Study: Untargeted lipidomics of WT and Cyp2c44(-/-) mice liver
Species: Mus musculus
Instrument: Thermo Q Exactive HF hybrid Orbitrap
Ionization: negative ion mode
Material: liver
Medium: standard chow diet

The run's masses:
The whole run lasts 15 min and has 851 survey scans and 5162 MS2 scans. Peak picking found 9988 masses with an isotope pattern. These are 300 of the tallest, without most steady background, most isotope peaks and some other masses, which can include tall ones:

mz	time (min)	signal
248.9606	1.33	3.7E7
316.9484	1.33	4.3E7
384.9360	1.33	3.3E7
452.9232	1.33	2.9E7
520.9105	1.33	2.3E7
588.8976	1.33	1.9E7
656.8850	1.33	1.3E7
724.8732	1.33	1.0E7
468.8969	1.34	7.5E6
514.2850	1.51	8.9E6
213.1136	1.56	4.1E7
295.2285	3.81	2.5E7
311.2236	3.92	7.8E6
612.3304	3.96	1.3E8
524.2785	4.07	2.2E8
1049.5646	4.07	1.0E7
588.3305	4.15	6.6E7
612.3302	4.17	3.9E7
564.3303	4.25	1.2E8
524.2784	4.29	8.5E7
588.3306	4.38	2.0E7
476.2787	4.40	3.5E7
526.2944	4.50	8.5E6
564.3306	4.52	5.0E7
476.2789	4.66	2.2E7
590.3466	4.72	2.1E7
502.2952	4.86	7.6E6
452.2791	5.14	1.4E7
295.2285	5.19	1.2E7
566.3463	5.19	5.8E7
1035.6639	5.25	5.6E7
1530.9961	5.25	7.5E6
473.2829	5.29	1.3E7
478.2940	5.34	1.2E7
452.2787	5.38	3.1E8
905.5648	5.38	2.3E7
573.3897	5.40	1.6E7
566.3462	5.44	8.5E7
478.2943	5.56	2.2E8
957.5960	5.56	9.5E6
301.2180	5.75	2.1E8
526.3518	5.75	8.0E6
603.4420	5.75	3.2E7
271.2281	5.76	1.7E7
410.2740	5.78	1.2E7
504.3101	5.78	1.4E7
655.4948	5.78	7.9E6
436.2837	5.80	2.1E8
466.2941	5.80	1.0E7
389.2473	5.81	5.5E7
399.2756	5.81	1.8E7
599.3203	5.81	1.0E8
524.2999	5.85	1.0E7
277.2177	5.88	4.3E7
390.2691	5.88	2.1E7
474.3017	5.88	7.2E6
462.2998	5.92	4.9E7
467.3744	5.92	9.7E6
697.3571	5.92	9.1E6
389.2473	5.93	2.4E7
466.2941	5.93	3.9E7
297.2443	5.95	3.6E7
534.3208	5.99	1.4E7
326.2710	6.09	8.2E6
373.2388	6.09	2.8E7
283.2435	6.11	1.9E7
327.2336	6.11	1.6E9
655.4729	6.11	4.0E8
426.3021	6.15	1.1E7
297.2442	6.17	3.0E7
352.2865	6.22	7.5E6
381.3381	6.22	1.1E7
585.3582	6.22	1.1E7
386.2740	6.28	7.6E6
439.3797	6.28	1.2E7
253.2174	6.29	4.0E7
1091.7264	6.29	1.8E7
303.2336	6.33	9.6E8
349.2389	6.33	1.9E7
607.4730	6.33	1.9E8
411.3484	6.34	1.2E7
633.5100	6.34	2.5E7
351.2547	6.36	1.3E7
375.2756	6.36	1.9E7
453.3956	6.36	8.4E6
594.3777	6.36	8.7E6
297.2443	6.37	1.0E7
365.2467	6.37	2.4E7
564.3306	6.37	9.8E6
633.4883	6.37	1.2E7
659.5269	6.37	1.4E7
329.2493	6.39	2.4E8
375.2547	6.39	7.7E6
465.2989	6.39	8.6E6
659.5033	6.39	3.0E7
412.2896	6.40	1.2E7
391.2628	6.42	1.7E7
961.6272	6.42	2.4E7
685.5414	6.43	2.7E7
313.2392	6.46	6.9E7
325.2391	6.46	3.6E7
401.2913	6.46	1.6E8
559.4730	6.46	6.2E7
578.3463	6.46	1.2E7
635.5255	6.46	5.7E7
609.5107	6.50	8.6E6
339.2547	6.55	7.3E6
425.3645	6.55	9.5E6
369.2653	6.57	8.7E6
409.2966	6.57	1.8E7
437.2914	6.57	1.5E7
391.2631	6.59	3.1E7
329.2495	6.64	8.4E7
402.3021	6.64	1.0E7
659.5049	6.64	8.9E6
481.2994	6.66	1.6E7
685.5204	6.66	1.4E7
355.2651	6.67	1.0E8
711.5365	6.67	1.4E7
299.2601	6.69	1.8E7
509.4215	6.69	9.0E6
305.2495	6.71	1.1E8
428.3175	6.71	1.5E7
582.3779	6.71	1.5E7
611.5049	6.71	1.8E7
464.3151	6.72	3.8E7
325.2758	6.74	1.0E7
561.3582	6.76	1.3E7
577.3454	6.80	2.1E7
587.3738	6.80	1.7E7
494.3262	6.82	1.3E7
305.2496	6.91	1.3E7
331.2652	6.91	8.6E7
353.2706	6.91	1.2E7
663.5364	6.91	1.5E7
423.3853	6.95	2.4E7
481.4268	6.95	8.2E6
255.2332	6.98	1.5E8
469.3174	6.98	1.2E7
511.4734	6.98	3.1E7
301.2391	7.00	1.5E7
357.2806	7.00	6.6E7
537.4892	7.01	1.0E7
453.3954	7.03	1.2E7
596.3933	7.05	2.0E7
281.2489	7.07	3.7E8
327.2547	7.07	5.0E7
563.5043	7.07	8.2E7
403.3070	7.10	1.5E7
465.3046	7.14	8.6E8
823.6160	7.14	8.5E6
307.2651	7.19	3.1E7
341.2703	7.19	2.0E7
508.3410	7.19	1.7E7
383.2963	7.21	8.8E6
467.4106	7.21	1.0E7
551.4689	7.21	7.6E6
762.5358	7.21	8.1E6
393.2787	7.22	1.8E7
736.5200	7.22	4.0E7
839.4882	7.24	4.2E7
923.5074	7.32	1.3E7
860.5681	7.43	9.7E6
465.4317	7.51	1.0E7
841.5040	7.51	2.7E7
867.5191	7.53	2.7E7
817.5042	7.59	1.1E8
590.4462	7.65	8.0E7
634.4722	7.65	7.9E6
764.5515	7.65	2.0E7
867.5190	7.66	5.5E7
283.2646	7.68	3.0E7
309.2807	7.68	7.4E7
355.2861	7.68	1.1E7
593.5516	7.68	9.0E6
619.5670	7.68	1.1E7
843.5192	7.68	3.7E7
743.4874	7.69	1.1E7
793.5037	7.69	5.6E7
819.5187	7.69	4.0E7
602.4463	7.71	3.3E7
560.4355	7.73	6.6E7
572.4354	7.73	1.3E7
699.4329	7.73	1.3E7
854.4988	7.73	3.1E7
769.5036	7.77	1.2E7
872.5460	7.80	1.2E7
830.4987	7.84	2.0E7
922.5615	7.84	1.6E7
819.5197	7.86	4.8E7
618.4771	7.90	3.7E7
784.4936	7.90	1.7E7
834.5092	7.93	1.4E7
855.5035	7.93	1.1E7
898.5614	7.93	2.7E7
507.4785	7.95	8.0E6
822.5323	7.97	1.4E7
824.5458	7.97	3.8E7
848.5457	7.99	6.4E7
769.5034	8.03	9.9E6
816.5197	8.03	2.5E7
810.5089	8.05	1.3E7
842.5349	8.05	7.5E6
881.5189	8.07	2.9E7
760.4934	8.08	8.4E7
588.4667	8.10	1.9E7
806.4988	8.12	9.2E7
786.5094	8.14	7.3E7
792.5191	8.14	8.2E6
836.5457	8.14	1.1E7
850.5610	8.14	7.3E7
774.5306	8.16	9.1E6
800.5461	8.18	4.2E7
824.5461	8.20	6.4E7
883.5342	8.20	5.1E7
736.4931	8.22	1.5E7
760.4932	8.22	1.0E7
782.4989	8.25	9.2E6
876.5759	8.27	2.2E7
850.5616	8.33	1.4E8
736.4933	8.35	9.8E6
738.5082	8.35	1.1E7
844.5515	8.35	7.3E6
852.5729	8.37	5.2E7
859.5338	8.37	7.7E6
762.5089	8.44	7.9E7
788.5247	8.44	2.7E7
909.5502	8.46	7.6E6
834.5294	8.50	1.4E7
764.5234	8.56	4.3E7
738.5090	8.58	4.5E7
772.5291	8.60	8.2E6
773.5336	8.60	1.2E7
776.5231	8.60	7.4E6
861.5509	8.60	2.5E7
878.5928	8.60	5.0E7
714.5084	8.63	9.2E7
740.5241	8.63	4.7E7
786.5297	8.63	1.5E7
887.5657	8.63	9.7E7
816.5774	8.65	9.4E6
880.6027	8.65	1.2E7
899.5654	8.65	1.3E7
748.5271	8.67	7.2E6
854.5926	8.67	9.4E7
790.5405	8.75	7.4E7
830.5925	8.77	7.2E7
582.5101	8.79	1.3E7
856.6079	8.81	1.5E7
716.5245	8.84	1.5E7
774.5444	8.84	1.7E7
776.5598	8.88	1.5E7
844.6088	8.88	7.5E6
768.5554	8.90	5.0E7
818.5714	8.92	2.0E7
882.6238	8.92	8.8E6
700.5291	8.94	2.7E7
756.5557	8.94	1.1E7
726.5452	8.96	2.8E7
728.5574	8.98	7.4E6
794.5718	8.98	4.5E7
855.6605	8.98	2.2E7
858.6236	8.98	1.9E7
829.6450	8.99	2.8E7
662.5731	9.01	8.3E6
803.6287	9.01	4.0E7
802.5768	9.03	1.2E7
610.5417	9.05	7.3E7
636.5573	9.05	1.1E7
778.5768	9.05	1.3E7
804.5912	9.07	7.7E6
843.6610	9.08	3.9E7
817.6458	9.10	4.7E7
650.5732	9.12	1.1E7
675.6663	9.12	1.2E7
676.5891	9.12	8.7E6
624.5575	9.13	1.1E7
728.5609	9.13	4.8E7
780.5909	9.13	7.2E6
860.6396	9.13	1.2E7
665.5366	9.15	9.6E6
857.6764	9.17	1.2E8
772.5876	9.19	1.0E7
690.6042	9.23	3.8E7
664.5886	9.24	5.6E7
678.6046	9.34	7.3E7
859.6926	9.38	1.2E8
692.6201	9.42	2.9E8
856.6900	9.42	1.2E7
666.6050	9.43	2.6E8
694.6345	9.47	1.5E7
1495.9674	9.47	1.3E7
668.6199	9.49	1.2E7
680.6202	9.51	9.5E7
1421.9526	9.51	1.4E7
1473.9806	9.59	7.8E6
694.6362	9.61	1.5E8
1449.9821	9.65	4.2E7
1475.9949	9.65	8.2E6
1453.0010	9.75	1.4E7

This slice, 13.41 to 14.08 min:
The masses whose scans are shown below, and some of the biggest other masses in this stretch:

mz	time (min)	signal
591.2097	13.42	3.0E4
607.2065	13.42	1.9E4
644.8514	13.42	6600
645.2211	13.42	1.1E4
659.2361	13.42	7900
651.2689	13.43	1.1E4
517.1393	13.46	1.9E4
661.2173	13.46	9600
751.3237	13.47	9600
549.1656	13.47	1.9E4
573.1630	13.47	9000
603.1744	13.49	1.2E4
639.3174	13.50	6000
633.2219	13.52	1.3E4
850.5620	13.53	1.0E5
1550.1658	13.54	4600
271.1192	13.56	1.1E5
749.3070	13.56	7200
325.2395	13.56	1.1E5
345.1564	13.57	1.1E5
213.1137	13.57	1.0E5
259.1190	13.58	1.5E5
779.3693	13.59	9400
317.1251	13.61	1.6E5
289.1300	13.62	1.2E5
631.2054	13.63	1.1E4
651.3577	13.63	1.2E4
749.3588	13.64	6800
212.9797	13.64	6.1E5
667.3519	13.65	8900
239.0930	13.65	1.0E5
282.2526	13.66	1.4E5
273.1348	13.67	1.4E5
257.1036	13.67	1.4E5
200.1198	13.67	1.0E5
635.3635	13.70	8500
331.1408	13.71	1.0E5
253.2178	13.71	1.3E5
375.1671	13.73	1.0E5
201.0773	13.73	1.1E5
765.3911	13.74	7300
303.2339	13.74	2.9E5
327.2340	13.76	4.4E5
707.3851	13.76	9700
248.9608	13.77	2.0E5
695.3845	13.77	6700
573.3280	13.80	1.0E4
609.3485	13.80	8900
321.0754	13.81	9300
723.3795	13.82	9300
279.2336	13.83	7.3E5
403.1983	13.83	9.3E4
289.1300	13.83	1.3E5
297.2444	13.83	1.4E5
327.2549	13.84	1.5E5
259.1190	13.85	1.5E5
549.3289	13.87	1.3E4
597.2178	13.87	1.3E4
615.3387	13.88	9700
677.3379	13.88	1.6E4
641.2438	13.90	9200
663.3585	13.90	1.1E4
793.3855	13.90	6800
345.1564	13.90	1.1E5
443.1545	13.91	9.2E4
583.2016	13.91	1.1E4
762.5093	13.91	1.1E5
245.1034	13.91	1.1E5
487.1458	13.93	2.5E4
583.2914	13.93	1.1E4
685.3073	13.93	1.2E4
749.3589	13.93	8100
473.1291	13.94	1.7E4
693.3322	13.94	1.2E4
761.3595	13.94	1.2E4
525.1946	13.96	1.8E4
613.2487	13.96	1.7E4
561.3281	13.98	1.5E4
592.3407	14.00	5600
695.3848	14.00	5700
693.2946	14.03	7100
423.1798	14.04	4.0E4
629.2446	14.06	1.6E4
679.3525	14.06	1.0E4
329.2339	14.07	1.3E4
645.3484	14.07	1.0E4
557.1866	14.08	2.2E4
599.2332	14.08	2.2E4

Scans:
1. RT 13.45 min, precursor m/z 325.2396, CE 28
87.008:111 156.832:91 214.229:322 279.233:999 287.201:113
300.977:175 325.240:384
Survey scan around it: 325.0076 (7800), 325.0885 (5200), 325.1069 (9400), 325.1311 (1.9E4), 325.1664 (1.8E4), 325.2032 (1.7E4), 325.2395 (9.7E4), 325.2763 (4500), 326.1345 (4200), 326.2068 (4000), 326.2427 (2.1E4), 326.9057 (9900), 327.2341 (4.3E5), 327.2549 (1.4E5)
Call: The ion is C19H33O4-. Estimated probability 0.96.
Fragment ions: 87.008 C3H3O3-; 279.233 C18H31O2- loss of CH2O2; 325.240 C19H33O4- (precursor)

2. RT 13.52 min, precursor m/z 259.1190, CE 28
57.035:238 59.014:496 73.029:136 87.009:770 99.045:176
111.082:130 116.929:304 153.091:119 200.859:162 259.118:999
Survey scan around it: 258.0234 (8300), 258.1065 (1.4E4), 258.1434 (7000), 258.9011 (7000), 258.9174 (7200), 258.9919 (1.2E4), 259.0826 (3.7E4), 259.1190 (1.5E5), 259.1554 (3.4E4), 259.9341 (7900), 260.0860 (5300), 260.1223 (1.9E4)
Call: The ion is C12H19O6-. Estimated probability 0.96.
Fragment ions: 57.035 C3H5O-; 59.014 C2H3O2-; 73.029 C3H5O2-; 87.009 C3H3O3-; 99.045 C5H7O2-; 111.082 C7H11O-; 259.118 C12H19O6- (precursor)

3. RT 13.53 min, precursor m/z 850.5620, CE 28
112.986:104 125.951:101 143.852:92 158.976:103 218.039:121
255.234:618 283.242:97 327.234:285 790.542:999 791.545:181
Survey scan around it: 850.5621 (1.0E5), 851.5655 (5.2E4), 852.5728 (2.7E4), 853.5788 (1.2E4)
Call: [M+HCOO]- of PC 16:0_22:6, C46H80NO8P (rule-based lipid annotation).
Fragment ions: 255.234 C16H31O2-; 327.234 C22H31O2-; 790.542 C45H77NO8P- loss of C2H4O2

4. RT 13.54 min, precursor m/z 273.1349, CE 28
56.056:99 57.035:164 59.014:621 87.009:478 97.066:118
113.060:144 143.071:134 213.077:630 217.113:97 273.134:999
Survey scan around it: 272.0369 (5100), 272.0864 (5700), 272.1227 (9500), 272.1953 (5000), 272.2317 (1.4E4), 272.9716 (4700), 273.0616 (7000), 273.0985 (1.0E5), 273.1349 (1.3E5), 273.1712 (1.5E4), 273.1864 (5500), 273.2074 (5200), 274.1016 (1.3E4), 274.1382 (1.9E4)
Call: The ion is C13H21O6-. Estimated probability 1.00.
Fragment ions: 57.035 C3H5O-; 59.014 C2H3O2-; 87.009 C3H3O3-; 97.066 C6H9O-; 113.060 C6H9O2-; 143.071 C7H11O3-; 213.077 C10H13O5- loss of C3H8O; 273.134 C13H21O6- (precursor)

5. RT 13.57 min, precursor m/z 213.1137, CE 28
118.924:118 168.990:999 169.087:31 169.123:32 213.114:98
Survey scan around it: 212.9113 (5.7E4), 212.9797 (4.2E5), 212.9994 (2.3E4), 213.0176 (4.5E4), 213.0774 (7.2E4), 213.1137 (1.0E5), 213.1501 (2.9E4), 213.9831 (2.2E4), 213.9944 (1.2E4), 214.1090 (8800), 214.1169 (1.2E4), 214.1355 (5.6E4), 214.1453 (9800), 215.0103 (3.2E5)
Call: Best ion formula, uncertain: C11H17O4-. Another ion of the same compound would help confirm this. Much of the strong signal is not assigned to this ion. The spectrum may be mixed.

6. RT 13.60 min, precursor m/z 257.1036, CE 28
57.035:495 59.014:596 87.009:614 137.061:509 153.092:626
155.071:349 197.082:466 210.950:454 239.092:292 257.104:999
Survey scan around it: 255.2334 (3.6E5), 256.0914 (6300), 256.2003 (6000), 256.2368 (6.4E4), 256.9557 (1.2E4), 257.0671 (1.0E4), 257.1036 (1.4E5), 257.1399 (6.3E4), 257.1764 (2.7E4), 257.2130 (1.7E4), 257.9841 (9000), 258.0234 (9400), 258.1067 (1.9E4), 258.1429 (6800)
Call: The ion is C12H17O6-. Estimated probability 0.99.
Fragment ions: 57.035 C3H5O-; 59.014 C2H3O2-; 87.009 C3H3O3-; 137.061 C8H9O2-; 153.092 C9H13O2-; 155.071 C8H11O3-; 197.082 C10H13O4- loss of C2H4O2; 239.092 C12H15O5- loss of H2O; 257.104 C12H17O6- (precursor)

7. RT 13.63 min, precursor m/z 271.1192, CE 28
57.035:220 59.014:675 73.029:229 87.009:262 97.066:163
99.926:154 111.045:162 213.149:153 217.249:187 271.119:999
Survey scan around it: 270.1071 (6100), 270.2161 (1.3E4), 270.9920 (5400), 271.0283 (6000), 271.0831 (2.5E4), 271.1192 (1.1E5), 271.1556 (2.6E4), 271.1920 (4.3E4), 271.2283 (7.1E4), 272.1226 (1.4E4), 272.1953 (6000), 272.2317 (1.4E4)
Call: The ion is C13H19O6-. Estimated probability 0.98.
Fragment ions: 57.035 C3H5O-; 59.014 C2H3O2-; 73.029 C3H5O2-; 87.009 C3H3O3-; 97.066 C6H9O-; 111.045 C6H7O2-; 271.119 C13H19O6- (precursor)

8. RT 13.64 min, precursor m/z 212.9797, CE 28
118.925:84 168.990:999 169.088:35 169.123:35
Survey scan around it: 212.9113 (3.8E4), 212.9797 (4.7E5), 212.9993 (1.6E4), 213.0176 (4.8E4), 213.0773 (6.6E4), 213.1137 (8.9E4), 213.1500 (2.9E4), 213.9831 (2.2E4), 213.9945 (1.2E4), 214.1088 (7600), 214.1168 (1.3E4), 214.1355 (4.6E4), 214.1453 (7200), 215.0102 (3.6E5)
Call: [M-H]- of C4HF7O2; best candidate, uncertain: PFBA, O=C(O)C(F)(F)C(F)(F)C(F)(F)F. Estimated probability 0.58.
Fragment ions: 168.990 C3F7- loss of CO2
Ranked candidates for C4HF7O2 [M-H]-: PFBA, O=C(O)C(F)(F)C(F)(F)C(F)(F)F: 0.58; none of these: 0.42

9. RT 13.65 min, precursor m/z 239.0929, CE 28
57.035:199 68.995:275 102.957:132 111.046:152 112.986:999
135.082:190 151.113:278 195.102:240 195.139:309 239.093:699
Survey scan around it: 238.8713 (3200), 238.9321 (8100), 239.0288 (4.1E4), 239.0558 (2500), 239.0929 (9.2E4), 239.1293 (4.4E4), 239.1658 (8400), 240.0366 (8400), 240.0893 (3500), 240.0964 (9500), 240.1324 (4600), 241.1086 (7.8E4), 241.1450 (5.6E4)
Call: The ion is C12H15O5-. Another ion of the same compound would help confirm this. The spectrum may be mixed.

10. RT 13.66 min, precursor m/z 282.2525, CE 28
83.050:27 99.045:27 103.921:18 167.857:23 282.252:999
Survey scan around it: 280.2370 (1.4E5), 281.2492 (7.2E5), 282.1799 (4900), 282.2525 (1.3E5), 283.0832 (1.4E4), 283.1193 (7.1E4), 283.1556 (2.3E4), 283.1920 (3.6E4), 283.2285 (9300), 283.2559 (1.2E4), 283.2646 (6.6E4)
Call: Best ion formula, uncertain: C18H33O2-. The selected precursor is its M+1 isotope peak. Estimated probability 0.89.

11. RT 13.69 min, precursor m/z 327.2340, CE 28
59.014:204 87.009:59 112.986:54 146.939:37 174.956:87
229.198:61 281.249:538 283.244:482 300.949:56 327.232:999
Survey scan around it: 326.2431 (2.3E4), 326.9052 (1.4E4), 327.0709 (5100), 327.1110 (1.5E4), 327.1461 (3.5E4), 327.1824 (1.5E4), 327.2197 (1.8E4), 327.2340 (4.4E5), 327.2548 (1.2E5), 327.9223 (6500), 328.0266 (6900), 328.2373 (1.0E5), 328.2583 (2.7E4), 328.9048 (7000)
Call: The ion is C22H31O2-. May be an in-source fragment.

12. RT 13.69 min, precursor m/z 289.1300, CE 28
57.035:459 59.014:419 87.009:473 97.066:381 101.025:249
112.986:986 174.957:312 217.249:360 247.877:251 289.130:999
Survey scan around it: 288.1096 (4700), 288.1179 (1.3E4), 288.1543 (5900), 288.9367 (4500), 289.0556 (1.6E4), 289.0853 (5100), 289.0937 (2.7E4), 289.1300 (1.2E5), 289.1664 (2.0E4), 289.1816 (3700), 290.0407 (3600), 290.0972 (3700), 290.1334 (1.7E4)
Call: Best ion formula, uncertain: C13H21O7-. Another ion of the same compound would help confirm this.

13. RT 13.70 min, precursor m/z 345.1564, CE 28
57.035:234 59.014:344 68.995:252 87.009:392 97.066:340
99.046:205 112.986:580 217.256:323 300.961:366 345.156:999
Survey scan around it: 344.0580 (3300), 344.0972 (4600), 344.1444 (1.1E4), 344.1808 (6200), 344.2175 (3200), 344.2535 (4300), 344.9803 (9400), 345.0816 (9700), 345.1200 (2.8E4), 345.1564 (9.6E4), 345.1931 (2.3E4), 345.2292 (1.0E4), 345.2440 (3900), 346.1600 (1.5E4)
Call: Likely magnesium adduct ion: MgC15H28NO4Cl-. Estimated probability 0.52.

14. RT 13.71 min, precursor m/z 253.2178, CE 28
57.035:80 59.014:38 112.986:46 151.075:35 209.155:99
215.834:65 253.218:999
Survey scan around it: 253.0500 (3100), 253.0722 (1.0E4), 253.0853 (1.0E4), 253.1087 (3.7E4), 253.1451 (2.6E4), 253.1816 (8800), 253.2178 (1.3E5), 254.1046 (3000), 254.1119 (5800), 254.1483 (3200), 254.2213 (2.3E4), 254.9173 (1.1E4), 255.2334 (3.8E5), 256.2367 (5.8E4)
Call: Best ion formula, uncertain: C16H29O2-. Estimated probability 0.86.
Fragment ions: 57.035 C3H5O-; 59.014 C2H3O2-; 209.155 C13H21O2- loss of C3H8; 253.218 C16H29O2- (precursor)

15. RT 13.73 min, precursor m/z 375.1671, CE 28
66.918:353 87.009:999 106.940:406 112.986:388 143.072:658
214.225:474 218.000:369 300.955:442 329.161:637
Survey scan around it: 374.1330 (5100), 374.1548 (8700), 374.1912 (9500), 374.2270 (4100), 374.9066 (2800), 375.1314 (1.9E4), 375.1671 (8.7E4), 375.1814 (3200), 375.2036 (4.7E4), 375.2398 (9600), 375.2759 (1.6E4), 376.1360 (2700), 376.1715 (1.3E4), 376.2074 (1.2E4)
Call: Best ion formula, uncertain: C17H27O9-. This scan alone may not settle the call. The spectrum may be mixed.

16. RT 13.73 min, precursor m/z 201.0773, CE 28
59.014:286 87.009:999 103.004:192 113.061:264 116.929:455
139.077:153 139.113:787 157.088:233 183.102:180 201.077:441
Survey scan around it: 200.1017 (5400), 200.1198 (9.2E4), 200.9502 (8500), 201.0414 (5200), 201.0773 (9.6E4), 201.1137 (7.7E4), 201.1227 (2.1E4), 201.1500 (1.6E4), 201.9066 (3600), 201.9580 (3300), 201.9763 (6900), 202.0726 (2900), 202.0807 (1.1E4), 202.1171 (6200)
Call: Best ion formula, uncertain: C9H13O5-. This scan alone may not settle the call. Estimated probability 0.83. The spectrum may be mixed.
Fragment ions: 59.014 C2H3O2-; 87.009 C3H3O3-; 103.004 C3H3O4- loss of C6H10O; 113.061 C6H9O2- loss of C3H4O3; 139.077 C8H11O2- loss of CH2O3; 157.088 C8H13O3- loss of CO2; 201.077 C9H13O5- (precursor)

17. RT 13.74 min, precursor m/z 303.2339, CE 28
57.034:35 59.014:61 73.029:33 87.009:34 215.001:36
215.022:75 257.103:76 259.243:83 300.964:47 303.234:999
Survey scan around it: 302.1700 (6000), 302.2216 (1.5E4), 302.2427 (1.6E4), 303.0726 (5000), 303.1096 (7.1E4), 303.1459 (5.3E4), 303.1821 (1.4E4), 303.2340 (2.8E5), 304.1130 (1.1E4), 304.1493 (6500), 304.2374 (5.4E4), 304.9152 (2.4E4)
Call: Best ion formula, uncertain: C20H31O2-.

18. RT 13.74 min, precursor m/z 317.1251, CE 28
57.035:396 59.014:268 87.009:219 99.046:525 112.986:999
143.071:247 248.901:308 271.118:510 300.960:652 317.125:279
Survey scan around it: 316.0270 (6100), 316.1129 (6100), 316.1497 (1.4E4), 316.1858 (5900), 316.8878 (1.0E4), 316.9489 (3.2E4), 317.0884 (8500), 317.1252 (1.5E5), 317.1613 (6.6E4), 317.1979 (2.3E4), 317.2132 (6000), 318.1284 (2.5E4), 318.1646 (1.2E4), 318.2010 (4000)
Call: Best ion formula, uncertain: C14H21O8-. Another ion of the same compound would help confirm this. Estimated probability 0.69. The spectrum may be mixed.
Fragment ions: 57.035 C3H5O-; 59.014 C2H3O2-; 87.009 C3H3O3-; 99.046 C5H7O2-; 143.071 C7H11O3-; 271.118 C13H19O6- loss of CH2O2; 317.125 C14H21O8- (precursor)

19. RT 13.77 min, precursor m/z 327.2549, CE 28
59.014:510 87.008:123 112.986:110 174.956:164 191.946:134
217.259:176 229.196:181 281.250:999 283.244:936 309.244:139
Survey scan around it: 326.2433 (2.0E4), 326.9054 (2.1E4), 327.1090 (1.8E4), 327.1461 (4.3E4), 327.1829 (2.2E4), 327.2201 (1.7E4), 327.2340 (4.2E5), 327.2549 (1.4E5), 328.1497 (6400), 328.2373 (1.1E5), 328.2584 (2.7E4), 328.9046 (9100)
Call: Best ion formula, uncertain: C19H35O4-. The call may need more than this one scan. Estimated probability 0.84. The spectrum may be mixed.
Fragment ions: 59.014 C2H3O2-; 87.008 C3H3O3-; 229.196 C17H25-; 281.250 C18H33O2- loss of CH2O2; 309.244 C19H33O3- loss of H2O

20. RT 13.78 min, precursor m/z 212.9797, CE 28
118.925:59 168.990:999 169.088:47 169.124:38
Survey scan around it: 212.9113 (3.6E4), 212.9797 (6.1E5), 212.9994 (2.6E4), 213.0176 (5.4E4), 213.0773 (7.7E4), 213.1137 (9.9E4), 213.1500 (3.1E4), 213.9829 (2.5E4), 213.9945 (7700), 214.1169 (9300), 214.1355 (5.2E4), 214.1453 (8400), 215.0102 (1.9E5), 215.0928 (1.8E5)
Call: [M-H]- of C4HF7O2; best candidate, uncertain: PFBA, O=C(O)C(F)(F)C(F)(F)C(F)(F)F. Estimated probability 0.57.
Fragment ions: 168.990 C3F7- loss of CO2
Ranked candidates for C4HF7O2 [M-H]-: PFBA, O=C(O)C(F)(F)C(F)(F)C(F)(F)F: 0.57; none of these: 0.43

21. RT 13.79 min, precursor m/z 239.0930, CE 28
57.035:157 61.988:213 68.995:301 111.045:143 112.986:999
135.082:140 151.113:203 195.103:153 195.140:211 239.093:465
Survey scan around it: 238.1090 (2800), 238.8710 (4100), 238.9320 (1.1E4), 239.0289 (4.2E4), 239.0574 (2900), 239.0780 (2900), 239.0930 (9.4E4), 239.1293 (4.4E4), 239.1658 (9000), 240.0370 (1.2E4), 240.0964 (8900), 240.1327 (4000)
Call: The ion is C12H15O5-. Another ion of the same compound would help confirm this. Much of the strong signal is not assigned to this ion. The spectrum may be mixed.

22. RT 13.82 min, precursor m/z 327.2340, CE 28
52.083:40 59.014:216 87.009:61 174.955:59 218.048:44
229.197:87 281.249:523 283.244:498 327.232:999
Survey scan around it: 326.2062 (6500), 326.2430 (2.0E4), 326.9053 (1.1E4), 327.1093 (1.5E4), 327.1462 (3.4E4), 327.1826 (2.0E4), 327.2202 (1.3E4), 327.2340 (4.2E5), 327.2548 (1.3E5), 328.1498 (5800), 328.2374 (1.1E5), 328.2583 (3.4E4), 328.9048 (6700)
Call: The ion is C22H31O2-. May be an in-source fragment. Estimated probability 0.99.
Fragment ions: 59.014 C2H3O2-; 229.197 C17H25- loss of C5H6O2; 283.244 C21H31- loss of CO2; 327.232 C22H31O2- (precursor)

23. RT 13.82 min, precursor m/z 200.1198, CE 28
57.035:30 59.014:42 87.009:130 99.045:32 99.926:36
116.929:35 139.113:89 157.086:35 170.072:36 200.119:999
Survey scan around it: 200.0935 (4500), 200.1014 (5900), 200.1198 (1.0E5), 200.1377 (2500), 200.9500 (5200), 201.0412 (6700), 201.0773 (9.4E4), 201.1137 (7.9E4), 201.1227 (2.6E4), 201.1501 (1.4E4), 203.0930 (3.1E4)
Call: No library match. Formula: undetermined. Fragments with one fitting formula: 170.072 C10H8N3-, 139.113 C9H15O-.

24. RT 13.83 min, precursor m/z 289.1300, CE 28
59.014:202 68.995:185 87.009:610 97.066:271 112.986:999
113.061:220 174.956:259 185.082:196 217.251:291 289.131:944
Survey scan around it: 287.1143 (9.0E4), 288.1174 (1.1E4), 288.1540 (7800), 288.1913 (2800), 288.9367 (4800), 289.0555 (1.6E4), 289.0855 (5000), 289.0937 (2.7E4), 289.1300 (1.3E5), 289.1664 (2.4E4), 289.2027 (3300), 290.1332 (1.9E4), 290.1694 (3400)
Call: Best ion formula, uncertain: C13H21O7-. Another ion of the same compound would help confirm this.

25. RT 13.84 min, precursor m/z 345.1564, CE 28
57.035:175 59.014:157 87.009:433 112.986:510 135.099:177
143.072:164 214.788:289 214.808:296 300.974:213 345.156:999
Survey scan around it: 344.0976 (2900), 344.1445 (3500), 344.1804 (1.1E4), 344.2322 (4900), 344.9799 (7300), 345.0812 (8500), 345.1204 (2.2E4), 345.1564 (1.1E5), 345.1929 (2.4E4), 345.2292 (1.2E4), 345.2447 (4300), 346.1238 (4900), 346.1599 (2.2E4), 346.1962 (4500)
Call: Best ion formula, uncertain: C16H25O8-. This scan alone may not settle the call.

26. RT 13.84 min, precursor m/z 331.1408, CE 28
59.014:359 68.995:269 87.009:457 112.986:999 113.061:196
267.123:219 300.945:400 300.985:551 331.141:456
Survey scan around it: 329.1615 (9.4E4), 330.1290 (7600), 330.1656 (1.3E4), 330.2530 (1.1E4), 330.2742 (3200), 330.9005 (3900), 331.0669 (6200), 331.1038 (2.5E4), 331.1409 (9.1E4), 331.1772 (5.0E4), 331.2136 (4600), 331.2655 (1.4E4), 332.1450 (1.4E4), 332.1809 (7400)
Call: Best ion formula, uncertain: C15H23O8-. Another ion of the same compound would help confirm this. The spectrum may be mixed.

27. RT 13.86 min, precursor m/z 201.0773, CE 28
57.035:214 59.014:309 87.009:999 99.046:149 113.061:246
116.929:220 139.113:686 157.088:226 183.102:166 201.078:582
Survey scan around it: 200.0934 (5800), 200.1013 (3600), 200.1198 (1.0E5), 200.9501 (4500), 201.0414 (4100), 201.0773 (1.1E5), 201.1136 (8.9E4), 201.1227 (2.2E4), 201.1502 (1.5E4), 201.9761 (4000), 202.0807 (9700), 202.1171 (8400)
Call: Best ion formula, uncertain: C9H13O5-. This scan alone may not settle the call. Estimated probability 0.83. The spectrum may be mixed.
Fragment ions: 57.035 C3H5O-; 59.014 C2H3O2-; 87.009 C3H3O3-; 99.046 C5H7O2-; 113.061 C6H9O2- loss of C3H4O3; 157.088 C8H13O3- loss of CO2; 201.078 C9H13O5- (precursor)

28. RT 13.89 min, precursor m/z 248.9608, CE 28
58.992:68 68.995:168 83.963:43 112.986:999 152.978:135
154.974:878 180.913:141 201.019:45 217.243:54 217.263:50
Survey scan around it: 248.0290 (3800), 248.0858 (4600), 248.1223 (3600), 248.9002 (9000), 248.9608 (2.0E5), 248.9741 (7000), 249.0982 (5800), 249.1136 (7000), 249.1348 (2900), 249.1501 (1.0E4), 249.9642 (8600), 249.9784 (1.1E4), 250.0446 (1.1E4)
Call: Likely inorganic or metal-containing ion. Estimated probability 0.80.

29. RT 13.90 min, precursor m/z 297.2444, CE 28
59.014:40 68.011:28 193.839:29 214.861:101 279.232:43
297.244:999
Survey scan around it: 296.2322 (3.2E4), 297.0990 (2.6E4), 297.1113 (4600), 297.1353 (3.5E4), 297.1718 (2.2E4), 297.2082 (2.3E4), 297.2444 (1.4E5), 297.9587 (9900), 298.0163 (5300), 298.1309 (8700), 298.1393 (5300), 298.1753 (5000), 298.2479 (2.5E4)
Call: The ion is C18H33O3-.

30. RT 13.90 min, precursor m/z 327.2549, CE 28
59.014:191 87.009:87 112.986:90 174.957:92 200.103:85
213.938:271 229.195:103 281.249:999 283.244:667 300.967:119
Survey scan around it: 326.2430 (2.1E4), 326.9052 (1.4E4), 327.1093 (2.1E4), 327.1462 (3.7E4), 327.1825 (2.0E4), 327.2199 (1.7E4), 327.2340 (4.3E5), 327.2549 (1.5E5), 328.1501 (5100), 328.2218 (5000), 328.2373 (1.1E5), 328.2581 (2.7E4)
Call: Best ion formula, uncertain: C19H35O4-. The call may need more than this one scan. Estimated probability 0.84. The spectrum may be mixed.
Fragment ions: 59.014 C2H3O2-; 87.009 C3H3O3-; 281.249 C18H33O2- loss of CH2O2

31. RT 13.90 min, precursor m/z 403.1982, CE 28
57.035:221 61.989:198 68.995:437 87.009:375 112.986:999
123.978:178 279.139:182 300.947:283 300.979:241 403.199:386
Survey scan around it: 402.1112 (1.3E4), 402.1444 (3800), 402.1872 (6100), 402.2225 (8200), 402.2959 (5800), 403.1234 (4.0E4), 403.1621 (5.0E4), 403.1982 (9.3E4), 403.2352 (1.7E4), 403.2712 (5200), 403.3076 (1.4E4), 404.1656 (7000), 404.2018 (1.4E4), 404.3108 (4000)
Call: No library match. Formula: undetermined. Fragments with one fitting formula: 87.009 C3H3O3-, 57.035 C3H5O-. The spectrum may be mixed.

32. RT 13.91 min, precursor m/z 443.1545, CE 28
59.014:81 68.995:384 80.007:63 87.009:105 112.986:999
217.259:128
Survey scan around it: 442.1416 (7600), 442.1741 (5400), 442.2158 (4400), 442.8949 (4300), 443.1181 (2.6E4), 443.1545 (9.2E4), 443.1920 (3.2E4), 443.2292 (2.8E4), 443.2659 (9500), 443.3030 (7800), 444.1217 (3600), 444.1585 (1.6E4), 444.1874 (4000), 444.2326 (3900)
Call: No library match. Formula: undetermined. Fragments with one fitting formula: 87.009 C3H3O3-, 59.014 C2H3O2-. The spectrum may be mixed.

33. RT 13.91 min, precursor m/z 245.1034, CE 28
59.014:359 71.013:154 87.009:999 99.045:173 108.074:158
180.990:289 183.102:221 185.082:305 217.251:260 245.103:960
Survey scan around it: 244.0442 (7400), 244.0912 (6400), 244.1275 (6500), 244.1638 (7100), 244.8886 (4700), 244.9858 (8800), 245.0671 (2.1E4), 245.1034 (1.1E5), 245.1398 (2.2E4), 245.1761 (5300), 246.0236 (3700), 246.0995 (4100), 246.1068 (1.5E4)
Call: The ion is C11H17O6-. Estimated probability 1.00.
Fragment ions: 59.014 C2H3O2-; 71.013 C3H3O2-; 87.009 C3H3O3-; 99.045 C5H7O2-; 183.102 C10H15O3- loss of CH2O3; 185.082 C9H13O4- loss of C2H4O2; 245.103 C11H17O6- (precursor)

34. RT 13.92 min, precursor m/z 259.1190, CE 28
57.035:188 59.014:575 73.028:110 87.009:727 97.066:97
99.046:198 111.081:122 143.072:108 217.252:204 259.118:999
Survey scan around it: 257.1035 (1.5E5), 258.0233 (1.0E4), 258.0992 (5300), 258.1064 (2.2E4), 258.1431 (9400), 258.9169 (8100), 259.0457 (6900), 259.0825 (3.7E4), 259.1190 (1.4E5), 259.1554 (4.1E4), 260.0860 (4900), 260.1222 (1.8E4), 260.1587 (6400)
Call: The ion is C12H19O6-. Estimated probability 1.00.
Fragment ions: 57.035 C3H5O-; 59.014 C2H3O2-; 87.009 C3H3O3-; 97.066 C6H9O-; 99.046 C5H7O2-; 111.081 C7H11O-; 143.072 C7H11O3-; 259.118 C12H19O6- (precursor)

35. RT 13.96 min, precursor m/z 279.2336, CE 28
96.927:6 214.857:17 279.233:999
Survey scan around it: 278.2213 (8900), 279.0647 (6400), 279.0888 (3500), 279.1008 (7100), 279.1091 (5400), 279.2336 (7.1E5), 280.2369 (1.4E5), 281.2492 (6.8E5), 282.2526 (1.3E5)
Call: Best ion formula, uncertain: C18H31O2-. Another ion of the same compound would help confirm this.

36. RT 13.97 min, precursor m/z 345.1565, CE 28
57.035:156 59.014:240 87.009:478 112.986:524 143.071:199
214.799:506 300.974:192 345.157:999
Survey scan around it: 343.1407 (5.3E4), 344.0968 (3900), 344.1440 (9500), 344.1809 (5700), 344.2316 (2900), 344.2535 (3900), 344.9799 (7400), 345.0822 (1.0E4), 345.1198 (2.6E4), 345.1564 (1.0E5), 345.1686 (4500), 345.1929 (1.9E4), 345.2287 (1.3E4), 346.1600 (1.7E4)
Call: Best ion formula, uncertain: C16H25O8-. This scan alone may not settle the call.

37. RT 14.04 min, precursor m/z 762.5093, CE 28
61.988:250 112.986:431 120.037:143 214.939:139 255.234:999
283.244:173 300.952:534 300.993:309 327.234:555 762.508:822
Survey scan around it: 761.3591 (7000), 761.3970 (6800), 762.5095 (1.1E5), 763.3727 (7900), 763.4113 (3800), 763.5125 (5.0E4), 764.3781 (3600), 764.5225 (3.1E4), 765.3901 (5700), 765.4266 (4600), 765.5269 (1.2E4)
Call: The ion is C43H73NO8P-. Estimated probability 0.99.
Fragment ions: 255.234 C16H31O2-; 283.244 C21H31-; 327.234 C22H31O2-; 762.508 C43H73NO8P- (precursor)

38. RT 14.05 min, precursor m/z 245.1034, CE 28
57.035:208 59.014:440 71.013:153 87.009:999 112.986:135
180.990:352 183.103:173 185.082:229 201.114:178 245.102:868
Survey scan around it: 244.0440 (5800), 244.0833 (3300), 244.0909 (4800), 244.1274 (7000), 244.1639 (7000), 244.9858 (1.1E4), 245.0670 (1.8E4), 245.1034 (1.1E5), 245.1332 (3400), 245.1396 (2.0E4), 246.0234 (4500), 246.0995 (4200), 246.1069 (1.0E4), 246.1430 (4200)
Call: The ion is C11H17O6-. Estimated probability 1.00.
Fragment ions: 57.035 C3H5O-; 59.014 C2H3O2-; 71.013 C3H3O2-; 87.009 C3H3O3-; 183.103 C10H15O3- loss of CH2O3; 185.082 C9H13O4- loss of C2H4O2; 201.114 C10H17O4- loss of CO2; 245.102 C11H17O6- (precursor)

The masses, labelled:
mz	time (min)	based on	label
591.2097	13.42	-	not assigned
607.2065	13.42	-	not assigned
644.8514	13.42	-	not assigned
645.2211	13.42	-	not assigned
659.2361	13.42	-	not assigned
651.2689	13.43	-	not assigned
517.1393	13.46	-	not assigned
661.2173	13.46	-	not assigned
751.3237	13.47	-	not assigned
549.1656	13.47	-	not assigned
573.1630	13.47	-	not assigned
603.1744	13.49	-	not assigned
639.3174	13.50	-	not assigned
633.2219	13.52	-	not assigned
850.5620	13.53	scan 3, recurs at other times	PC 16:0_22:6, C46H80NO8P [M+HCOO]- (perhaps background, or a peak's tail)
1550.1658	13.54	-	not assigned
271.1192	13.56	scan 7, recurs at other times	C13H19O6- (perhaps background, or a peak's tail)
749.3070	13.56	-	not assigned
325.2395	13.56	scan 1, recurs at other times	C19H33O4- (perhaps background, or a peak's tail)
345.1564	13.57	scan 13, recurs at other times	probably a magnesium adduct ion (perhaps background, or a peak's tail)
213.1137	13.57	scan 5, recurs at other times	tentatively C11H17O4- (the spectrum may be mixed) (perhaps background, or a peak's tail)
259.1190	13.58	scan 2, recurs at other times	C12H19O6- (perhaps background, or a peak's tail)
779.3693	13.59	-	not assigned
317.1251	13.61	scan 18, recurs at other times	tentatively C14H21O8- (the spectrum may be mixed) (perhaps background, or a peak's tail)
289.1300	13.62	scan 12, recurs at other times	tentatively C13H21O7- (perhaps background, or a peak's tail)
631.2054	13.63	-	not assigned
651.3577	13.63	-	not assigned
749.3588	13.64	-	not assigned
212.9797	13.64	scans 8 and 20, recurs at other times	tentatively PFBA, C4HF7O2 [M-H]-, usually a lab contaminant (perhaps background, or a peak's tail)
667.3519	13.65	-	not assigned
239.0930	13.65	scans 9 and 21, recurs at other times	probably C12H15O5- (the spectrum may be mixed) (perhaps background, or a peak's tail)
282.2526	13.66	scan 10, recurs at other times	perhaps an isotope peak of C18H33O2- (perhaps background, or a peak's tail)
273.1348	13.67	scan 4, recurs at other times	C13H21O6- (perhaps background, or a peak's tail)
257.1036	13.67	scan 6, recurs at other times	C12H17O6- (perhaps background, or a peak's tail)
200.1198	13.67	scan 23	not assigned
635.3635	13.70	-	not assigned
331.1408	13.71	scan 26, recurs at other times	tentatively C15H23O8- (the spectrum may be mixed) (perhaps background, or a peak's tail)
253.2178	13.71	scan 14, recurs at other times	tentatively C16H29O2- (perhaps background, or a peak's tail)
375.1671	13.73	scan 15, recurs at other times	tentatively C17H27O9- (the spectrum may be mixed) (perhaps background, or a peak's tail)
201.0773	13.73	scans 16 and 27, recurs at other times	tentatively C9H13O5- (the spectrum may be mixed) (perhaps background, or a peak's tail)
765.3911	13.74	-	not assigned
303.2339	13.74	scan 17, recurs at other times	tentatively C20H31O2- (perhaps background, or a peak's tail)
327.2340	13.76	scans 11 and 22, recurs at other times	probably C22H31O2- (perhaps background, or a peak's tail)
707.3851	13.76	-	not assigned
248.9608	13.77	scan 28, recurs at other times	probably an inorganic or metal-containing ion (perhaps background, or a peak's tail)
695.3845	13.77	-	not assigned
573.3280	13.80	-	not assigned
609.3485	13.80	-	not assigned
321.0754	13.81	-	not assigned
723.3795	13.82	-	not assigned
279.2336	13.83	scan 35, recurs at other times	tentatively C18H31O2- (perhaps background, or a peak's tail)
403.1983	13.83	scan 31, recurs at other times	not assigned (perhaps background, or a peak's tail)
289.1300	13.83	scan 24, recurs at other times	tentatively C13H21O7- (perhaps background, or a peak's tail)
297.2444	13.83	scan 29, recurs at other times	probably C18H33O3- (perhaps background, or a peak's tail)
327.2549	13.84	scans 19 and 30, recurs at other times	tentatively C19H35O4- (the spectrum may be mixed) (perhaps background, or a peak's tail)
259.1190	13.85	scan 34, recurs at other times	C12H19O6- (perhaps background, or a peak's tail)
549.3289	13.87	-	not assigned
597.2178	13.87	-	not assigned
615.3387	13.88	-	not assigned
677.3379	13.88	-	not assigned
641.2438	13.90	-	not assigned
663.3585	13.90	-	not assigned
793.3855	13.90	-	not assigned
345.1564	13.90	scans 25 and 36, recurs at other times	tentatively C16H25O8- (perhaps background, or a peak's tail)
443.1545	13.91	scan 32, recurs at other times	not assigned (perhaps background, or a peak's tail)
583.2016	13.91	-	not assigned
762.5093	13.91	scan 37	C43H73NO8P-
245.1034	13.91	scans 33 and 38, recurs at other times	C11H17O6- (perhaps background, or a peak's tail)
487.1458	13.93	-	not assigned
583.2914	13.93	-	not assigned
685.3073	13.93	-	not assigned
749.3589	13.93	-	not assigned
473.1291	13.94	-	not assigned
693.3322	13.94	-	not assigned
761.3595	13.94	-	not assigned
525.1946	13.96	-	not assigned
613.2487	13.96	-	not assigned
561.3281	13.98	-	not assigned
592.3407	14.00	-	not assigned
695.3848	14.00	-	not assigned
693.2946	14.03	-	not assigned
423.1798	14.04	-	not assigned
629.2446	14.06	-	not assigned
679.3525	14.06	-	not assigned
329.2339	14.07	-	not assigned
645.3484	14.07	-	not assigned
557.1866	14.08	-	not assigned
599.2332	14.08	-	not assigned